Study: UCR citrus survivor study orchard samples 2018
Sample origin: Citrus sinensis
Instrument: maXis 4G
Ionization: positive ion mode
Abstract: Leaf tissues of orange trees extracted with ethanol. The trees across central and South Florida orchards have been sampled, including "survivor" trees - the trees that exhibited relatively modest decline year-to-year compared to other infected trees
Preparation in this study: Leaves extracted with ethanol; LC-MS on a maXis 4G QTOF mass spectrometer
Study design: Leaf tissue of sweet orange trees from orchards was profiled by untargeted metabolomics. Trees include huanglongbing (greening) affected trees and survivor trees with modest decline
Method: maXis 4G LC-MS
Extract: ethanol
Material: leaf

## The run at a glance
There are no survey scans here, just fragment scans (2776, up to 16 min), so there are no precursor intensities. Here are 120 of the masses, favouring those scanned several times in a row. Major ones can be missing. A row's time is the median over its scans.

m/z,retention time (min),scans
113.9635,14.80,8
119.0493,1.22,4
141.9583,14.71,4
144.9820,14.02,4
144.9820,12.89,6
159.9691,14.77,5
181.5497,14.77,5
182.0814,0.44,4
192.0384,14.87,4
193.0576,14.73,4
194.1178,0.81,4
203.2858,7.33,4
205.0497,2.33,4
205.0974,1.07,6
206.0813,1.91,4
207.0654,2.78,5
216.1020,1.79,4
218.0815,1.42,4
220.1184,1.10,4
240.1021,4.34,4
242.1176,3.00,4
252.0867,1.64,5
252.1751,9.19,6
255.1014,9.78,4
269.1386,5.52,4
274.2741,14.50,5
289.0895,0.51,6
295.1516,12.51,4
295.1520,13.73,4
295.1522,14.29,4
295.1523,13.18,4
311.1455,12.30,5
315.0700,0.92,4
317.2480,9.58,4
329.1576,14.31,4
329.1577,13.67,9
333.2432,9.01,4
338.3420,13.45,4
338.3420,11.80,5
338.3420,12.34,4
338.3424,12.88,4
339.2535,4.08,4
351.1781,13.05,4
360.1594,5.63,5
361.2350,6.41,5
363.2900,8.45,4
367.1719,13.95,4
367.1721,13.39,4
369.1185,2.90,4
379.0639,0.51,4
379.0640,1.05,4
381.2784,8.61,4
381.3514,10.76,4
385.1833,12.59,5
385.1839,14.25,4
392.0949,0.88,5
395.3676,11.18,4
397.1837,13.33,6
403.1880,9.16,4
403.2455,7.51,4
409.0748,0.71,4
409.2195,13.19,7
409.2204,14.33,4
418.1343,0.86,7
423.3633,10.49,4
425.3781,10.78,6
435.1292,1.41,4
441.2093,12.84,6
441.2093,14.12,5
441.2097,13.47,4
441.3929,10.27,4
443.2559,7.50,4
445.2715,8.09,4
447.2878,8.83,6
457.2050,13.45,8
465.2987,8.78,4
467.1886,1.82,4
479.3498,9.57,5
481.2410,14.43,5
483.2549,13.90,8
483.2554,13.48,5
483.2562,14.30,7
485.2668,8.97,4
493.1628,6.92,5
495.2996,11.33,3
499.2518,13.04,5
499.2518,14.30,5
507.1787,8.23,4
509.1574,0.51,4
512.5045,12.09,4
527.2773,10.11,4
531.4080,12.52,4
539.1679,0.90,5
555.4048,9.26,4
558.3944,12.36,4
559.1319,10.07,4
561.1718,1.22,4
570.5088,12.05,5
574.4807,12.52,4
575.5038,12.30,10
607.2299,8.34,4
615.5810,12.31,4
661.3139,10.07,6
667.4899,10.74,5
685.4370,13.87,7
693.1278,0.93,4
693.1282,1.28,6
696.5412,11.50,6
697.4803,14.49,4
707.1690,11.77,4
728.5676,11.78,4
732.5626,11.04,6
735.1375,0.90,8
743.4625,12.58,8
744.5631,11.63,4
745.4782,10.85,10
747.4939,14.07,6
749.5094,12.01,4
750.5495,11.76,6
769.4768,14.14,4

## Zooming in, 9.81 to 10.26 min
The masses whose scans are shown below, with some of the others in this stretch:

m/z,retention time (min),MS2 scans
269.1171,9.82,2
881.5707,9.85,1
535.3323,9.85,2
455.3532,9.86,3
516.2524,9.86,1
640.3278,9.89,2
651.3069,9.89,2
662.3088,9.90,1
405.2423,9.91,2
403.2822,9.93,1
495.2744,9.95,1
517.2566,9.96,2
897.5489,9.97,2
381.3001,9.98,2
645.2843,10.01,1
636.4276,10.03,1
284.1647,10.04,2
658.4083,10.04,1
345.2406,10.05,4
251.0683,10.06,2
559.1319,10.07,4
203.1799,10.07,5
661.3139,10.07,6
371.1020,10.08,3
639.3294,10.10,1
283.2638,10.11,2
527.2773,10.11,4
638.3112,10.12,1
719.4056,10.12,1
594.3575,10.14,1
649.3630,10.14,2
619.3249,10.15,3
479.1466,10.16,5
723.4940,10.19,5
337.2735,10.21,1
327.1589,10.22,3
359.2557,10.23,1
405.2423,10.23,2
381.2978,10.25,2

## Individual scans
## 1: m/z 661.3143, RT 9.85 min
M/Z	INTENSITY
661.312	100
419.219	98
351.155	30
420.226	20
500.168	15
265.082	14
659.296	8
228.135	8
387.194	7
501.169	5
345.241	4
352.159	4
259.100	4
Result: Tentative composition C40H46NaO7+.

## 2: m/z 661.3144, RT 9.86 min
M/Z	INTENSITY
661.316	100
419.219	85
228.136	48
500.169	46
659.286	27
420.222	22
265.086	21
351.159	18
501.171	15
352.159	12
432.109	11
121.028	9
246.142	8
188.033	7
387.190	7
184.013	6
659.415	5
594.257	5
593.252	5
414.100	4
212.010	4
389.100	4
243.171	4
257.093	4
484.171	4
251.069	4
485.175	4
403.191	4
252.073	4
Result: Fragments: 403.191 C26H27O4+, 351.159 C22H23O4+, 265.086 C17H13O3+, 257.093 C17H14NaO+, 243.171 C15H24NaO+, 121.028 C7H5O2+. Tentative composition C40H46NaO7+.

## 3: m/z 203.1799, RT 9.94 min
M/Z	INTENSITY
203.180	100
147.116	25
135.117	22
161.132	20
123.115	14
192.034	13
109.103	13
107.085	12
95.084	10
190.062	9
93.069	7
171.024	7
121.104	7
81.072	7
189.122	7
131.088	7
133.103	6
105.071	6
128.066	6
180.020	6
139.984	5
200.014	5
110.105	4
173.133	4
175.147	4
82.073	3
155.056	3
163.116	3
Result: Neutral losses: C2H4 to 175.147, C3H6 to 161.132, C4H8 to 147.116, C5H8 to 135.117. Fragment formulas: 161.132 C12H17+, 147.116 C11H15+, 135.117 C10H15+, 107.085 C8H11+. The ion is C15H23+.

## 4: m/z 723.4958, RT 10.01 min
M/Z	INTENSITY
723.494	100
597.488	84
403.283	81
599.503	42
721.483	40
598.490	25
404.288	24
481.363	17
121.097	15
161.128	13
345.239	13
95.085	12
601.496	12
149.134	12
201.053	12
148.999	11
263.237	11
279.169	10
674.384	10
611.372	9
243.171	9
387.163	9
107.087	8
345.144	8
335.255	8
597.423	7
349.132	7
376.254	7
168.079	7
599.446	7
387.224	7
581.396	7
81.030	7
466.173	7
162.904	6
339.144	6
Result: Assigned ions: 597.488 C39H65O4+, 403.283 C25H39O4+. Likely formula C41H71O8P ([M+H]+, ion C41H72O8P+). Likely class: Glycerophospholipids.
Structure candidates for C41H71O8P [M+H]+, most likely first: CCC=CCC=CCC=CCC=CCCCCCCCCC(=O)OC(COC(=O)CCCCCCCC=CCCCC)COP(=O)(O)OCC, p=10% | CCC=CCC=CCC=CCCCCCC(=O)OC(COC(=O)CCCCCCCCCC=CCC=CCCCCC)COP(=O)(O)OCC, p=9% | CCC=CCC=CCC=CCCCCCCCCCC(=O)OC(COC(=O)CCCCCCCC=CCC=CCCC)COP(=O)(O)OCC, p=8% | CCC=CCC=CCC=CCC=CCCCCCCC(=O)OC(COC(=O)CCCCCCCC=CCCCCCC)COP(=O)(O)OCC, p=8% | CCC=CCC=CCC=CCCCCCCCC(=O)OC(COC(=O)CCCCCCCC=CCC=CCCCCC)COP(=O)(O)OCC, p=8% | other, p=57%

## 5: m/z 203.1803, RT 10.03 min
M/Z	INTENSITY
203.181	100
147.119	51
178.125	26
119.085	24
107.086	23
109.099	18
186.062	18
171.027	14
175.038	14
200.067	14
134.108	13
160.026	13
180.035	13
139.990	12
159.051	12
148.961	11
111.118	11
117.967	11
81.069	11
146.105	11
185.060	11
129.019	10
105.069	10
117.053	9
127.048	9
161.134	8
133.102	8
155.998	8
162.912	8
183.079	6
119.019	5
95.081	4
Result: Neutral losses: C3H6 to 161.134. Small ions: 119.085 C9H11+, 107.086 C8H11+, 105.069 C8H9+, 81.069 C6H9+.

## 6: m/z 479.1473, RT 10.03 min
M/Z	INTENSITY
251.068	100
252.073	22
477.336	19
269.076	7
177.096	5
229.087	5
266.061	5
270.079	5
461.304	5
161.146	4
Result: The ion is C28H24NaO6+. A better scan would help confirm this.

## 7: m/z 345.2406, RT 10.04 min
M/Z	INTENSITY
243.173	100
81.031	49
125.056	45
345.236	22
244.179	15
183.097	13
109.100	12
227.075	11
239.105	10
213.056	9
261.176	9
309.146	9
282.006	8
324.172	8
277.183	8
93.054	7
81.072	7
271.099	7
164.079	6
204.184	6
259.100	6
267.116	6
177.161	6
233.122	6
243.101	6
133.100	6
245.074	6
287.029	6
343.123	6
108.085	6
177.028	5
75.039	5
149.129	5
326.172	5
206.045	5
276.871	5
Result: Assigned ions: 243.173 C15H24NaO+, 81.031 C3H6NaO+. Tentative composition C20H34NaO3+.

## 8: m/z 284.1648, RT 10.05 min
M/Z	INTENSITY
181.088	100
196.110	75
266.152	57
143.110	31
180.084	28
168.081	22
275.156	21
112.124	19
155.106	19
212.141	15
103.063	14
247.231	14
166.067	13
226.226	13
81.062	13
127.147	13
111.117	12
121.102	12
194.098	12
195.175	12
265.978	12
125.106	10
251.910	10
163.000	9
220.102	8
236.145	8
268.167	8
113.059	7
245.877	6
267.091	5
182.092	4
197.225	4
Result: Likely formula C18H21NO2 ([M+H]+, ion C18H22NO2+).

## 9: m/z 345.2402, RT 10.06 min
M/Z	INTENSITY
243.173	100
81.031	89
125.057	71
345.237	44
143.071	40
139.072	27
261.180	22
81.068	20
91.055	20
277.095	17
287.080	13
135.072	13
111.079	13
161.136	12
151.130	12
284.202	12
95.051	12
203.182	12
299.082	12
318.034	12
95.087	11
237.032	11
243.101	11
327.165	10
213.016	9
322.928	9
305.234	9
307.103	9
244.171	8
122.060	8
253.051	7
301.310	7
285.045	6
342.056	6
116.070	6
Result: Assigned product ions: 243.173 C15H24NaO+, 81.031 C3H6NaO+. Tentative composition C20H34NaO3+.

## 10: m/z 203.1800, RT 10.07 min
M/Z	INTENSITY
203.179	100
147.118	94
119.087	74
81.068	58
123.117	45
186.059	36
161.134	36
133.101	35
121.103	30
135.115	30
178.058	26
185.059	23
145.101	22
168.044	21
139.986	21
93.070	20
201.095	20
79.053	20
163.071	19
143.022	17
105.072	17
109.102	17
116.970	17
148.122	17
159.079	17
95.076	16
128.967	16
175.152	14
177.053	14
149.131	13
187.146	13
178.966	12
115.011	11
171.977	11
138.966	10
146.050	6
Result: Neutral losses: C4H8 to 147.118. Assigned ions: 145.101 C11H13+, 133.101 C10H13+, 123.117 C9H15+, 93.070 C7H9+, 79.053 C6H7+. The ion is C15H23+. Some main peaks are unassigned, so the spectrum may be mixed.

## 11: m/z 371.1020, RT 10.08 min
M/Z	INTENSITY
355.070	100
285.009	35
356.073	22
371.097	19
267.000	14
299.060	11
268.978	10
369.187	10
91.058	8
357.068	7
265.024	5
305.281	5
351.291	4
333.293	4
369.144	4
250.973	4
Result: Reads as siloxane background ion.

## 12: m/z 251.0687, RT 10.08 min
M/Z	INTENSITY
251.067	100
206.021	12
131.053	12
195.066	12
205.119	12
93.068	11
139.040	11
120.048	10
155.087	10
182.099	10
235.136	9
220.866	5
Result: Tentative composition C14H12NaO3+. This ion alone may not settle the call.

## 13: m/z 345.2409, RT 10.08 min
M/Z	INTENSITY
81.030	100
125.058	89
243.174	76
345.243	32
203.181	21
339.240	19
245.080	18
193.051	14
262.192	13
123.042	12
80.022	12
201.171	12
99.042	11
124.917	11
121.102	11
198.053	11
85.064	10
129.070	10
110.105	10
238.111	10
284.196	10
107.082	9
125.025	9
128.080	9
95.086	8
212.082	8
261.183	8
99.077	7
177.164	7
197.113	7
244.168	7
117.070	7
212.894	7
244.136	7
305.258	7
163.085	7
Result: Tentative composition C20H34NaO3+. A better scan would help confirm this.

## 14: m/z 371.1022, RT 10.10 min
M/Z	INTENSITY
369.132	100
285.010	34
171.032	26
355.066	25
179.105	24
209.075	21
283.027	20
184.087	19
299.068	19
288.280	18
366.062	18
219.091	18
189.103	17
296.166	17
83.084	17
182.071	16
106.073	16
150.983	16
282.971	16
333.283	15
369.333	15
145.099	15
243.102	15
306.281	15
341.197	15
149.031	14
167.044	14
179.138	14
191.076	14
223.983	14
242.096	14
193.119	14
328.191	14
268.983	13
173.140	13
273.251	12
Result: Reads as siloxane background ion. A better scan would help confirm this.

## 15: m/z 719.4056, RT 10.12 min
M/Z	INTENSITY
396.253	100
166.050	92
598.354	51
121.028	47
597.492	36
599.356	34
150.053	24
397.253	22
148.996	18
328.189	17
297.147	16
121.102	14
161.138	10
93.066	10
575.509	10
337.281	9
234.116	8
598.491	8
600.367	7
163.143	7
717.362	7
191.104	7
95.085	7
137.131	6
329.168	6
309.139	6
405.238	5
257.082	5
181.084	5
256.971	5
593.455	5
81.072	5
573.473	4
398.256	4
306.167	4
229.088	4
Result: Small ions: 121.102 C9H13+, 95.085 C7H11+.

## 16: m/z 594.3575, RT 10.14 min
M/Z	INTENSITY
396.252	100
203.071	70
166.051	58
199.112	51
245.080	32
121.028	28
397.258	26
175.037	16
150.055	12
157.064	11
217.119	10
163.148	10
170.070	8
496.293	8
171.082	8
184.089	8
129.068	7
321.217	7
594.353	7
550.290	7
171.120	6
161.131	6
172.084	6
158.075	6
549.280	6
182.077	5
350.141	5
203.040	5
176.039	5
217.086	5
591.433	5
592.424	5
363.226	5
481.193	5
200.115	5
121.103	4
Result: Small ions: 170.070 C10H8N3+, 163.148 C12H19+.

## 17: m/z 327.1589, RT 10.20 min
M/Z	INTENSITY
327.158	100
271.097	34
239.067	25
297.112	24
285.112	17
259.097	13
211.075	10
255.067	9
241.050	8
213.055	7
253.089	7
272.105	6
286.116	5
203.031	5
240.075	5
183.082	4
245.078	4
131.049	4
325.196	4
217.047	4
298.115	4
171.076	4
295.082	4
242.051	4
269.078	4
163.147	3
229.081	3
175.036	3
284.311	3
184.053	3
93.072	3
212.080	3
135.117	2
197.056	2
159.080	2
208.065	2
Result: Fragments: 297.112 C18H17O4+, 285.112 C17H17O4+, 271.097 C16H15O4+. Likely formula C20H22O4 ([M+H]+, ion C20H23O4+).
Structure candidates for C20H22O4 [M+H]+, most likely first: Dentatin, C=CC(C)(C)c1c2c(c(OC)c3ccc(=O)oc13)C=CC(C)(C)O2, p=29% | C=CC(C)(C)c1c(OC)c2c(c3ccc(=O)oc13)OC(C)(C)C=C2, p=17% | other, p=54%

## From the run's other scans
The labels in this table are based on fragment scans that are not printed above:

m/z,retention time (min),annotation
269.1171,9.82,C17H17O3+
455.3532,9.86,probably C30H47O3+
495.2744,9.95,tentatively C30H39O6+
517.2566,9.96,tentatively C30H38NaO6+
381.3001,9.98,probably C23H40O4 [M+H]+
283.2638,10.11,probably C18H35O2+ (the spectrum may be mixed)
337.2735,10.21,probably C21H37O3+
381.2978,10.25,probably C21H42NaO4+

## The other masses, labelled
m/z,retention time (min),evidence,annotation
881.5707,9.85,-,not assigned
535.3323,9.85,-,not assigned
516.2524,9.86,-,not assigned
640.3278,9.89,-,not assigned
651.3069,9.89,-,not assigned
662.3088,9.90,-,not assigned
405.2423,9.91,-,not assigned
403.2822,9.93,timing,probably [M+Na]+ of the molecule that gives 381.3001 (C23H40O4)
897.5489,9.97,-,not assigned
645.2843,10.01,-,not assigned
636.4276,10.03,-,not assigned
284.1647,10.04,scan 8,probably C18H21NO2 [M+H]+
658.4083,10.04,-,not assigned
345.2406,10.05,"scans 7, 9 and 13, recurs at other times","tentatively C20H34NaO3+ (perhaps background, or a peak's tail)"
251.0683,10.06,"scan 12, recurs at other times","tentatively C14H12NaO3+ (perhaps background, or a peak's tail)"
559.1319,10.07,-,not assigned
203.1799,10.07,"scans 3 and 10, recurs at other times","probably C15H23+ (perhaps background, or a peak's tail)"
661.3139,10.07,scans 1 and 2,tentatively C40H46NaO7+
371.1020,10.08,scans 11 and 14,probably a siloxane background ion
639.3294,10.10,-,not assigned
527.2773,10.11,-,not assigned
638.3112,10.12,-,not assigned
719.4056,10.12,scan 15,not assigned
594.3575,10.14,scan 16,not assigned
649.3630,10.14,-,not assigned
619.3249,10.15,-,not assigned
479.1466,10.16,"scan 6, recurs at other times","probably C28H24NaO6+ (perhaps background, or a peak's tail)"
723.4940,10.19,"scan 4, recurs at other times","probably C41H71O8P [M+H]+ (perhaps background, or a peak's tail)"
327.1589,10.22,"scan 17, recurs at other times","probably C20H22O4 [M+H]+ (perhaps background, or a peak's tail)"
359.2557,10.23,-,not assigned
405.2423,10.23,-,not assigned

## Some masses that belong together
- At 9.98 min, 2 masses probably come from one molecule, C23H40O4: 381.3001 [M+H]+ and 403.2822 [M+Na]+.